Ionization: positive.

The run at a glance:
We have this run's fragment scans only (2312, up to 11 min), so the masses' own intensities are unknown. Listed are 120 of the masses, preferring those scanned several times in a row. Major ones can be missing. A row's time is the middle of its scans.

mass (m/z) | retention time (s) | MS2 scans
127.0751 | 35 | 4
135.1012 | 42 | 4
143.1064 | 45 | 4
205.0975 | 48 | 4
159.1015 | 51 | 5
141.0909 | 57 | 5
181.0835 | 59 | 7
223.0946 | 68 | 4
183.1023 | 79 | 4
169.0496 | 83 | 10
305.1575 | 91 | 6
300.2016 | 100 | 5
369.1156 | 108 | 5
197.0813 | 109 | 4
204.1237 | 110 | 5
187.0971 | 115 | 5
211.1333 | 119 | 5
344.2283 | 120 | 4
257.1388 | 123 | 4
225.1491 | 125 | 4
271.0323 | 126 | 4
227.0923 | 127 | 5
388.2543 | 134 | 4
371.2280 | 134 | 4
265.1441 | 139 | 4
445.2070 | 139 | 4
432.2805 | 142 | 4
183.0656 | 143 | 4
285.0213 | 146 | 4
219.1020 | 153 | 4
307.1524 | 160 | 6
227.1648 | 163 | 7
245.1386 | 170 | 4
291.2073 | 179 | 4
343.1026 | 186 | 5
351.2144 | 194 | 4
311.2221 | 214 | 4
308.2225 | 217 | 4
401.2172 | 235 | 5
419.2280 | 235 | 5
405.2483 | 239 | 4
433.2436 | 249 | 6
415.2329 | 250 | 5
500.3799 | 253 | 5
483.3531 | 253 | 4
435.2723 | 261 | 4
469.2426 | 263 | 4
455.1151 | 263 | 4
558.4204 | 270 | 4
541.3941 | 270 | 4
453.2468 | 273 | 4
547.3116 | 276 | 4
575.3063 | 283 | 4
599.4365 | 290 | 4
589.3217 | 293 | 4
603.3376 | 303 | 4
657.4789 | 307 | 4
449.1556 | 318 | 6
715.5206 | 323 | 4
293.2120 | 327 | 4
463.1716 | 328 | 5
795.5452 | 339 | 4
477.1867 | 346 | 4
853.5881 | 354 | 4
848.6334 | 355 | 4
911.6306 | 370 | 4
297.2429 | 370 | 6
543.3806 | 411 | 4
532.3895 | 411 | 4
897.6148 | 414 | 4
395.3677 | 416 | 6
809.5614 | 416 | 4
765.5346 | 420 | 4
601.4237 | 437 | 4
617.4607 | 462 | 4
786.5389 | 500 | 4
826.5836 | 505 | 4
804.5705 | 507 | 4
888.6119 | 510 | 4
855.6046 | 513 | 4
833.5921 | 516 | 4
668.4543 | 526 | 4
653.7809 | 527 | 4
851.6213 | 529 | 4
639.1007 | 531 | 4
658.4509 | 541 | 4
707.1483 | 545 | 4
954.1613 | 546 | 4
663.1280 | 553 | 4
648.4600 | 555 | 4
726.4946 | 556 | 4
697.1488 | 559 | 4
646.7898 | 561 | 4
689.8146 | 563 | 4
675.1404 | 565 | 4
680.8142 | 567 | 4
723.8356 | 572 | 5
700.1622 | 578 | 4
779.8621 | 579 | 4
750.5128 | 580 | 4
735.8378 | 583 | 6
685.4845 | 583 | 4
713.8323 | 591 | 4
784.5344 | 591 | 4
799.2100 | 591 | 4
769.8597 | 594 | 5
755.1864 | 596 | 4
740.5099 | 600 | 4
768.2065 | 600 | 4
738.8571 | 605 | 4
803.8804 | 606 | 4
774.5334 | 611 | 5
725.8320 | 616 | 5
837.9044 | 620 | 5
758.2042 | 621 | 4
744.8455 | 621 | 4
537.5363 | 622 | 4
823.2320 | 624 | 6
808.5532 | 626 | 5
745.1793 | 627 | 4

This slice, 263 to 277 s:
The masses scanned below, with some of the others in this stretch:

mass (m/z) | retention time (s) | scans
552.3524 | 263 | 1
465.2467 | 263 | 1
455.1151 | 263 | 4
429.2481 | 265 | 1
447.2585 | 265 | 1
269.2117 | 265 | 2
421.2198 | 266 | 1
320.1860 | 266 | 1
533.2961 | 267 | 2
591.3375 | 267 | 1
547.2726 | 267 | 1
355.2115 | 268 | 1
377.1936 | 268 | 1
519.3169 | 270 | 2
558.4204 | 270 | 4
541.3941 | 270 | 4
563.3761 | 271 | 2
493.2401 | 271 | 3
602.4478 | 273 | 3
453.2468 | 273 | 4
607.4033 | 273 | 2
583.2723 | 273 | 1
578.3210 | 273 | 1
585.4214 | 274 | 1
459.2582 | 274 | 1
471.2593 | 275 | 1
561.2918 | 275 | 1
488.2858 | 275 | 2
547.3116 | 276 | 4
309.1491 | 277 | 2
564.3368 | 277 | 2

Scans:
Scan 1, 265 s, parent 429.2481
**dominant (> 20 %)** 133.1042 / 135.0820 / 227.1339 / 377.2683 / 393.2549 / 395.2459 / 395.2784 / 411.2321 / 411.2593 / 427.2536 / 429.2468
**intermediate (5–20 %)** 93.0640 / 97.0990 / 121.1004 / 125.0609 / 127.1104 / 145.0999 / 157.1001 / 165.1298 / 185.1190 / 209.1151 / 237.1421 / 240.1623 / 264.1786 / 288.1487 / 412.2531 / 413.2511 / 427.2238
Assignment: Ion formula probably C22H37O8+. This scan alone may not settle the call. Much of the strong signal is not assigned to this ion.

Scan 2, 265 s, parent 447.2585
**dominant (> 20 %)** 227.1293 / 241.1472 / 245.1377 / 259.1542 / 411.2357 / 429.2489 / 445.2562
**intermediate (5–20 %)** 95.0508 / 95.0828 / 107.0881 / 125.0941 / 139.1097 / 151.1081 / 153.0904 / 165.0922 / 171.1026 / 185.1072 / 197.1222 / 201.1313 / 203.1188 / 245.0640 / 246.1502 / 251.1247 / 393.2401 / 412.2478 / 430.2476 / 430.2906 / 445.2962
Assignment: Ion formula probably C23H35N4O5+. This scan alone may not settle the call. Estimated probability 0.73.
Ranked candidates for C23H34N4O5 [M+H]+: CC(C)(C)c1ccnc(NC2COC3C(NC(=O)CC4(CC(=O)O)CCCC4)COC23)n1: 0.24 | not listed: 0.76

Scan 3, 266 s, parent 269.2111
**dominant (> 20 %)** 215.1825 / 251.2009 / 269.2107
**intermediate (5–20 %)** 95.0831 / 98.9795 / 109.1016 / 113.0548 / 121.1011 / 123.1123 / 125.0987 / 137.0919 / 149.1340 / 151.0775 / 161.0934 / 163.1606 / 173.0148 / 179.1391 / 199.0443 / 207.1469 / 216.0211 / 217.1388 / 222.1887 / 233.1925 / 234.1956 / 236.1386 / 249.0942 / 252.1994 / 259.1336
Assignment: Fragments: 251.2009 C16H27O2+, 121.1011 C9H13+, 109.1016 C8H13+. Ion formula C16H29O3+; adduct and structure open.

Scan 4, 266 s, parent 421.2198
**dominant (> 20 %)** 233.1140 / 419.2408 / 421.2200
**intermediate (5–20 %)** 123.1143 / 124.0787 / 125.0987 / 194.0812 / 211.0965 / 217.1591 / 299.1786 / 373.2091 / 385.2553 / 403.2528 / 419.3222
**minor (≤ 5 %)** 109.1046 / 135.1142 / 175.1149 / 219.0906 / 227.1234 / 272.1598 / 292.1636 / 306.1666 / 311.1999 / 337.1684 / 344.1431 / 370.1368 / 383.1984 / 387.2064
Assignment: Assigned ions: 233.1140 C12H18NaO3+, 217.1591 C15H21O+, 211.0965 C11H15O4+. Ion formula probably C21H34NaO7+.

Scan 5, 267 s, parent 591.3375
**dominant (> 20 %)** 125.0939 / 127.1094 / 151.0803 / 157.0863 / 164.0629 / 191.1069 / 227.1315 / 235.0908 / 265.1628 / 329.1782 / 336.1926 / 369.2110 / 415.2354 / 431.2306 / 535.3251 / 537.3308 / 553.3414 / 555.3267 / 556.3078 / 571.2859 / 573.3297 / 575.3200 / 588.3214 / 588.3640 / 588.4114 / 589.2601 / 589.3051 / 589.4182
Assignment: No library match. No formula scored well. Low-mass fragments fit 157.0863 C8H13O3+.

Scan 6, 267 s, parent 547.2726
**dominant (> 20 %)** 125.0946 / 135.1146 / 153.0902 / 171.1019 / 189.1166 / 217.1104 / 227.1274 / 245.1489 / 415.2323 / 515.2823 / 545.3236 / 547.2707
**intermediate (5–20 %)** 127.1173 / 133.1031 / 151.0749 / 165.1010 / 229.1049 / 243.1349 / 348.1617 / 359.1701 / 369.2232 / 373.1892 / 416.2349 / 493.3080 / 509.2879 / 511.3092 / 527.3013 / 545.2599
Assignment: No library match. No formula scored well. Low-mass fragments fit 171.1019 C9H15O3+.

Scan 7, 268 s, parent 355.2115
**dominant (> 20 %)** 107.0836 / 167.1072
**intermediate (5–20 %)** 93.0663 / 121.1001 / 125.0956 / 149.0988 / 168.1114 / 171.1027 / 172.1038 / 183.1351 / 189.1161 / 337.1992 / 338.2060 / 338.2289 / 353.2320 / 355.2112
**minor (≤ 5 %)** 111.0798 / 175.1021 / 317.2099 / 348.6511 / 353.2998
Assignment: Likely formula C19H30O6 ([M+H]+, ion C19H31O6+). Estimated probability 0.77.

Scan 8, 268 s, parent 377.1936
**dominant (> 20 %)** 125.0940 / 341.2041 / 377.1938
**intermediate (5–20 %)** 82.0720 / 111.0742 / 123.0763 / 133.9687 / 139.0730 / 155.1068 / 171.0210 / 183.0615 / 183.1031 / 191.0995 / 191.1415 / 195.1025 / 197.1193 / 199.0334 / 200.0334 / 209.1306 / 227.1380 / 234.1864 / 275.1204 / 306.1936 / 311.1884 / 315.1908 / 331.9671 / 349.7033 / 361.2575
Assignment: Elutes with scan 7, and the two masses fit one molecule, C19H30O6, as [M+H]+ there and [M+Na]+ here. The ion is then C19H30NaO6+.

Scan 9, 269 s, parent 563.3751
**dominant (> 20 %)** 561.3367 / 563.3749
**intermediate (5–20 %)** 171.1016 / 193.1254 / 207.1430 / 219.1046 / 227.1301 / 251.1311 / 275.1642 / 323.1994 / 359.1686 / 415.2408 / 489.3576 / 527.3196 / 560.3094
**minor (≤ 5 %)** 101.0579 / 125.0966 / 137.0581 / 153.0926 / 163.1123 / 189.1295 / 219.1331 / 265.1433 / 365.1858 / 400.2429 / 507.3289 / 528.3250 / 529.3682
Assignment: Ion formula probably C27H56NaO10+. This ion alone may not settle the call.

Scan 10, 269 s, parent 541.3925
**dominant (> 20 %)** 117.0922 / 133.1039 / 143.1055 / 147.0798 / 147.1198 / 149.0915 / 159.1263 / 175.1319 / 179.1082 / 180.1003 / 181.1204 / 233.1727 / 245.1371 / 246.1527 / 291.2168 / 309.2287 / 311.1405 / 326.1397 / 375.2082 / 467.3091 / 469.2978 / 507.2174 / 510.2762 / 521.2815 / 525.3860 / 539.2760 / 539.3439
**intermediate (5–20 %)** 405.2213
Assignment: Ion formula C27H57O10+; adduct and structure open. This scan alone may not settle the call.

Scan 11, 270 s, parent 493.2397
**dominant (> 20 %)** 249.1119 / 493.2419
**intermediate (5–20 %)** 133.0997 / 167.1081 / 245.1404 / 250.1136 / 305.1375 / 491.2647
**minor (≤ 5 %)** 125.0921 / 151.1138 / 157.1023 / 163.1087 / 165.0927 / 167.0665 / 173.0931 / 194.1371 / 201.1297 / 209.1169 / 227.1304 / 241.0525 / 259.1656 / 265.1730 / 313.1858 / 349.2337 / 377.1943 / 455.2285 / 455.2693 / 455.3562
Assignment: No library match. No formula scored well.

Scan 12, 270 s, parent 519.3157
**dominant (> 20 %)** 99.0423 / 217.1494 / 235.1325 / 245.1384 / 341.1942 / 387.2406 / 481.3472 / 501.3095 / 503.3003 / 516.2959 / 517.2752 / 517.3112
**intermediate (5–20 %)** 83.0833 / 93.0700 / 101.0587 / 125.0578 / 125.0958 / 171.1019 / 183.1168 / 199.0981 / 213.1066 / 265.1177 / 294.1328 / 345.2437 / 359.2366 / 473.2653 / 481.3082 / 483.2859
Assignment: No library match. No formula scored well. Low-mass fragments fit 171.1019 C9H15O3+, 125.0958 C8H13O+, 93.0700 C7H9+.

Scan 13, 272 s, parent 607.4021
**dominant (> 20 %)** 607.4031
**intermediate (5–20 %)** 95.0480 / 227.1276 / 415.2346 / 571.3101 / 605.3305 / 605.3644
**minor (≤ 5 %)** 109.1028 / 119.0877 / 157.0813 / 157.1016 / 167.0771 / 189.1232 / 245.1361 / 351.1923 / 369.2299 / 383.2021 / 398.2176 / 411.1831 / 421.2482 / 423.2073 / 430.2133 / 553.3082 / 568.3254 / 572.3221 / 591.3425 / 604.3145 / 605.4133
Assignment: Ion formula probably C29H60NaO11+. This ion alone may not settle the call.

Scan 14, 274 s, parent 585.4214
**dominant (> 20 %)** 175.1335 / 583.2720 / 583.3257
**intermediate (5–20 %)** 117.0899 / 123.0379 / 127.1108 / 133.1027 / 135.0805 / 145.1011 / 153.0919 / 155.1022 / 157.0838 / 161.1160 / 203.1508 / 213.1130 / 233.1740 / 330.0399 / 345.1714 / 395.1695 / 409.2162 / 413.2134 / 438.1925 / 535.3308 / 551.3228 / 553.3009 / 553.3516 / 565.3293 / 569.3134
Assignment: Ion formula probably C29H61O11+. This scan alone may not settle the call. Much of the strong signal is not assigned to this ion.

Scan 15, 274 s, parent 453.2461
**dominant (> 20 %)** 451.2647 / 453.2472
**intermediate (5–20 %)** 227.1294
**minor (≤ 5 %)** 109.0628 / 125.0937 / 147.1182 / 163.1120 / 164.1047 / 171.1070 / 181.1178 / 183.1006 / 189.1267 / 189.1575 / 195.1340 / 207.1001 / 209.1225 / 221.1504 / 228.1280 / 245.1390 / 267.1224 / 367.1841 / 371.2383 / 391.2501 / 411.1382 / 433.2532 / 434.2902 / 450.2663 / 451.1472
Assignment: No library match. No formula scored well. Low-mass fragments fit 163.1120 C11H15O+.

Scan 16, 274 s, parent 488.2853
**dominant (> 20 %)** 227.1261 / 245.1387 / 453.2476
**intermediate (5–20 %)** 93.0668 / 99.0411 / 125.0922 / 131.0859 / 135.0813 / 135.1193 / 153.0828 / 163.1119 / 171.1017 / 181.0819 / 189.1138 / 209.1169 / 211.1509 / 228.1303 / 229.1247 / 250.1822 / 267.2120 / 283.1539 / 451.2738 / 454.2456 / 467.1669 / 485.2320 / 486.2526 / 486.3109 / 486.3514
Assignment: Ion formula probably C24H42NO9+. This ion alone may not settle the call. Estimated probability 0.73.

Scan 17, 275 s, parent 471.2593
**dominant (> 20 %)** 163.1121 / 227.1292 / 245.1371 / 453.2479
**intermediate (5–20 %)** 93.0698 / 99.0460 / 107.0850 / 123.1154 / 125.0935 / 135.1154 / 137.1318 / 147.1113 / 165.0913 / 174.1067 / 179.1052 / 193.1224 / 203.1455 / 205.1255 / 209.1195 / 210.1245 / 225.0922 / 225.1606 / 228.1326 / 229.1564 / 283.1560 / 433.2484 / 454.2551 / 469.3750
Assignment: Ion formula probably C24H39O9+. This scan alone may not settle the call.

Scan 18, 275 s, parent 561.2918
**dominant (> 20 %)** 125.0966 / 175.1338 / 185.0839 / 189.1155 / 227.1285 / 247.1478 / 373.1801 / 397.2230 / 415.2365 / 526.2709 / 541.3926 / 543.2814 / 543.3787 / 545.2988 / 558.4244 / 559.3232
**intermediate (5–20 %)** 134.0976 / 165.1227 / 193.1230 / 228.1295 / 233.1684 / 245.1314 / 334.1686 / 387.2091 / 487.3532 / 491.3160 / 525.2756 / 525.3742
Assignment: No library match. No formula scored well. Mass differences fit H2O to 543.2814. Low-mass fragments fit 165.1227 C6H17N2O3+, 125.0966 C8H13O+.

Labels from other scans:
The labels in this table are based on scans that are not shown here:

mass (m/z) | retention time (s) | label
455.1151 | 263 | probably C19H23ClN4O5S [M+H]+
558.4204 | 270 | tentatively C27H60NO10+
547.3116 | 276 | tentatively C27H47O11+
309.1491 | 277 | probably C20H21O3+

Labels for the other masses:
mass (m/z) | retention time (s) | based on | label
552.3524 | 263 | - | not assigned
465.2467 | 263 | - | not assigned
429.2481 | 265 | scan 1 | tentatively C22H37O8+ (the spectrum may be mixed)
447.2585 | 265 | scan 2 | tentatively C23H35N4O5+
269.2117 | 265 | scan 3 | probably C16H29O3+
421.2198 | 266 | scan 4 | tentatively C21H34NaO7+
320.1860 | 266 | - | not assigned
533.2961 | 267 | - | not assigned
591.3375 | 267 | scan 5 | not assigned
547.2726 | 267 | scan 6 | not assigned
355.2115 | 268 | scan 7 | probably C19H30O6 [M+H]+
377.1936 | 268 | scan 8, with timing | probably [M+Na]+ of the molecule that gives 355.2115 (C19H30O6)
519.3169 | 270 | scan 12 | not assigned
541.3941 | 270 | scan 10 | probably C27H57O10+
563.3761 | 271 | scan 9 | tentatively C27H56NaO10+
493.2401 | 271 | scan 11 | not assigned
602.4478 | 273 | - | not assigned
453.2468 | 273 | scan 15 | not assigned
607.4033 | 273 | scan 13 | tentatively C29H60NaO11+
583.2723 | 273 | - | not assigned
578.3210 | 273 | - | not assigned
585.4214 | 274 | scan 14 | tentatively C29H61O11+ (the spectrum may be mixed)
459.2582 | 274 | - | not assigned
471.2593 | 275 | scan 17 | tentatively C24H39O9+
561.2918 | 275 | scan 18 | not assigned
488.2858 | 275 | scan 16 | tentatively C24H42NO9+
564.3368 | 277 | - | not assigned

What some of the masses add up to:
- At 268 s, 2 masses probably come from one molecule, C19H30O6: 355.2115 [M+H]+ and 377.1936 [M+Na]+.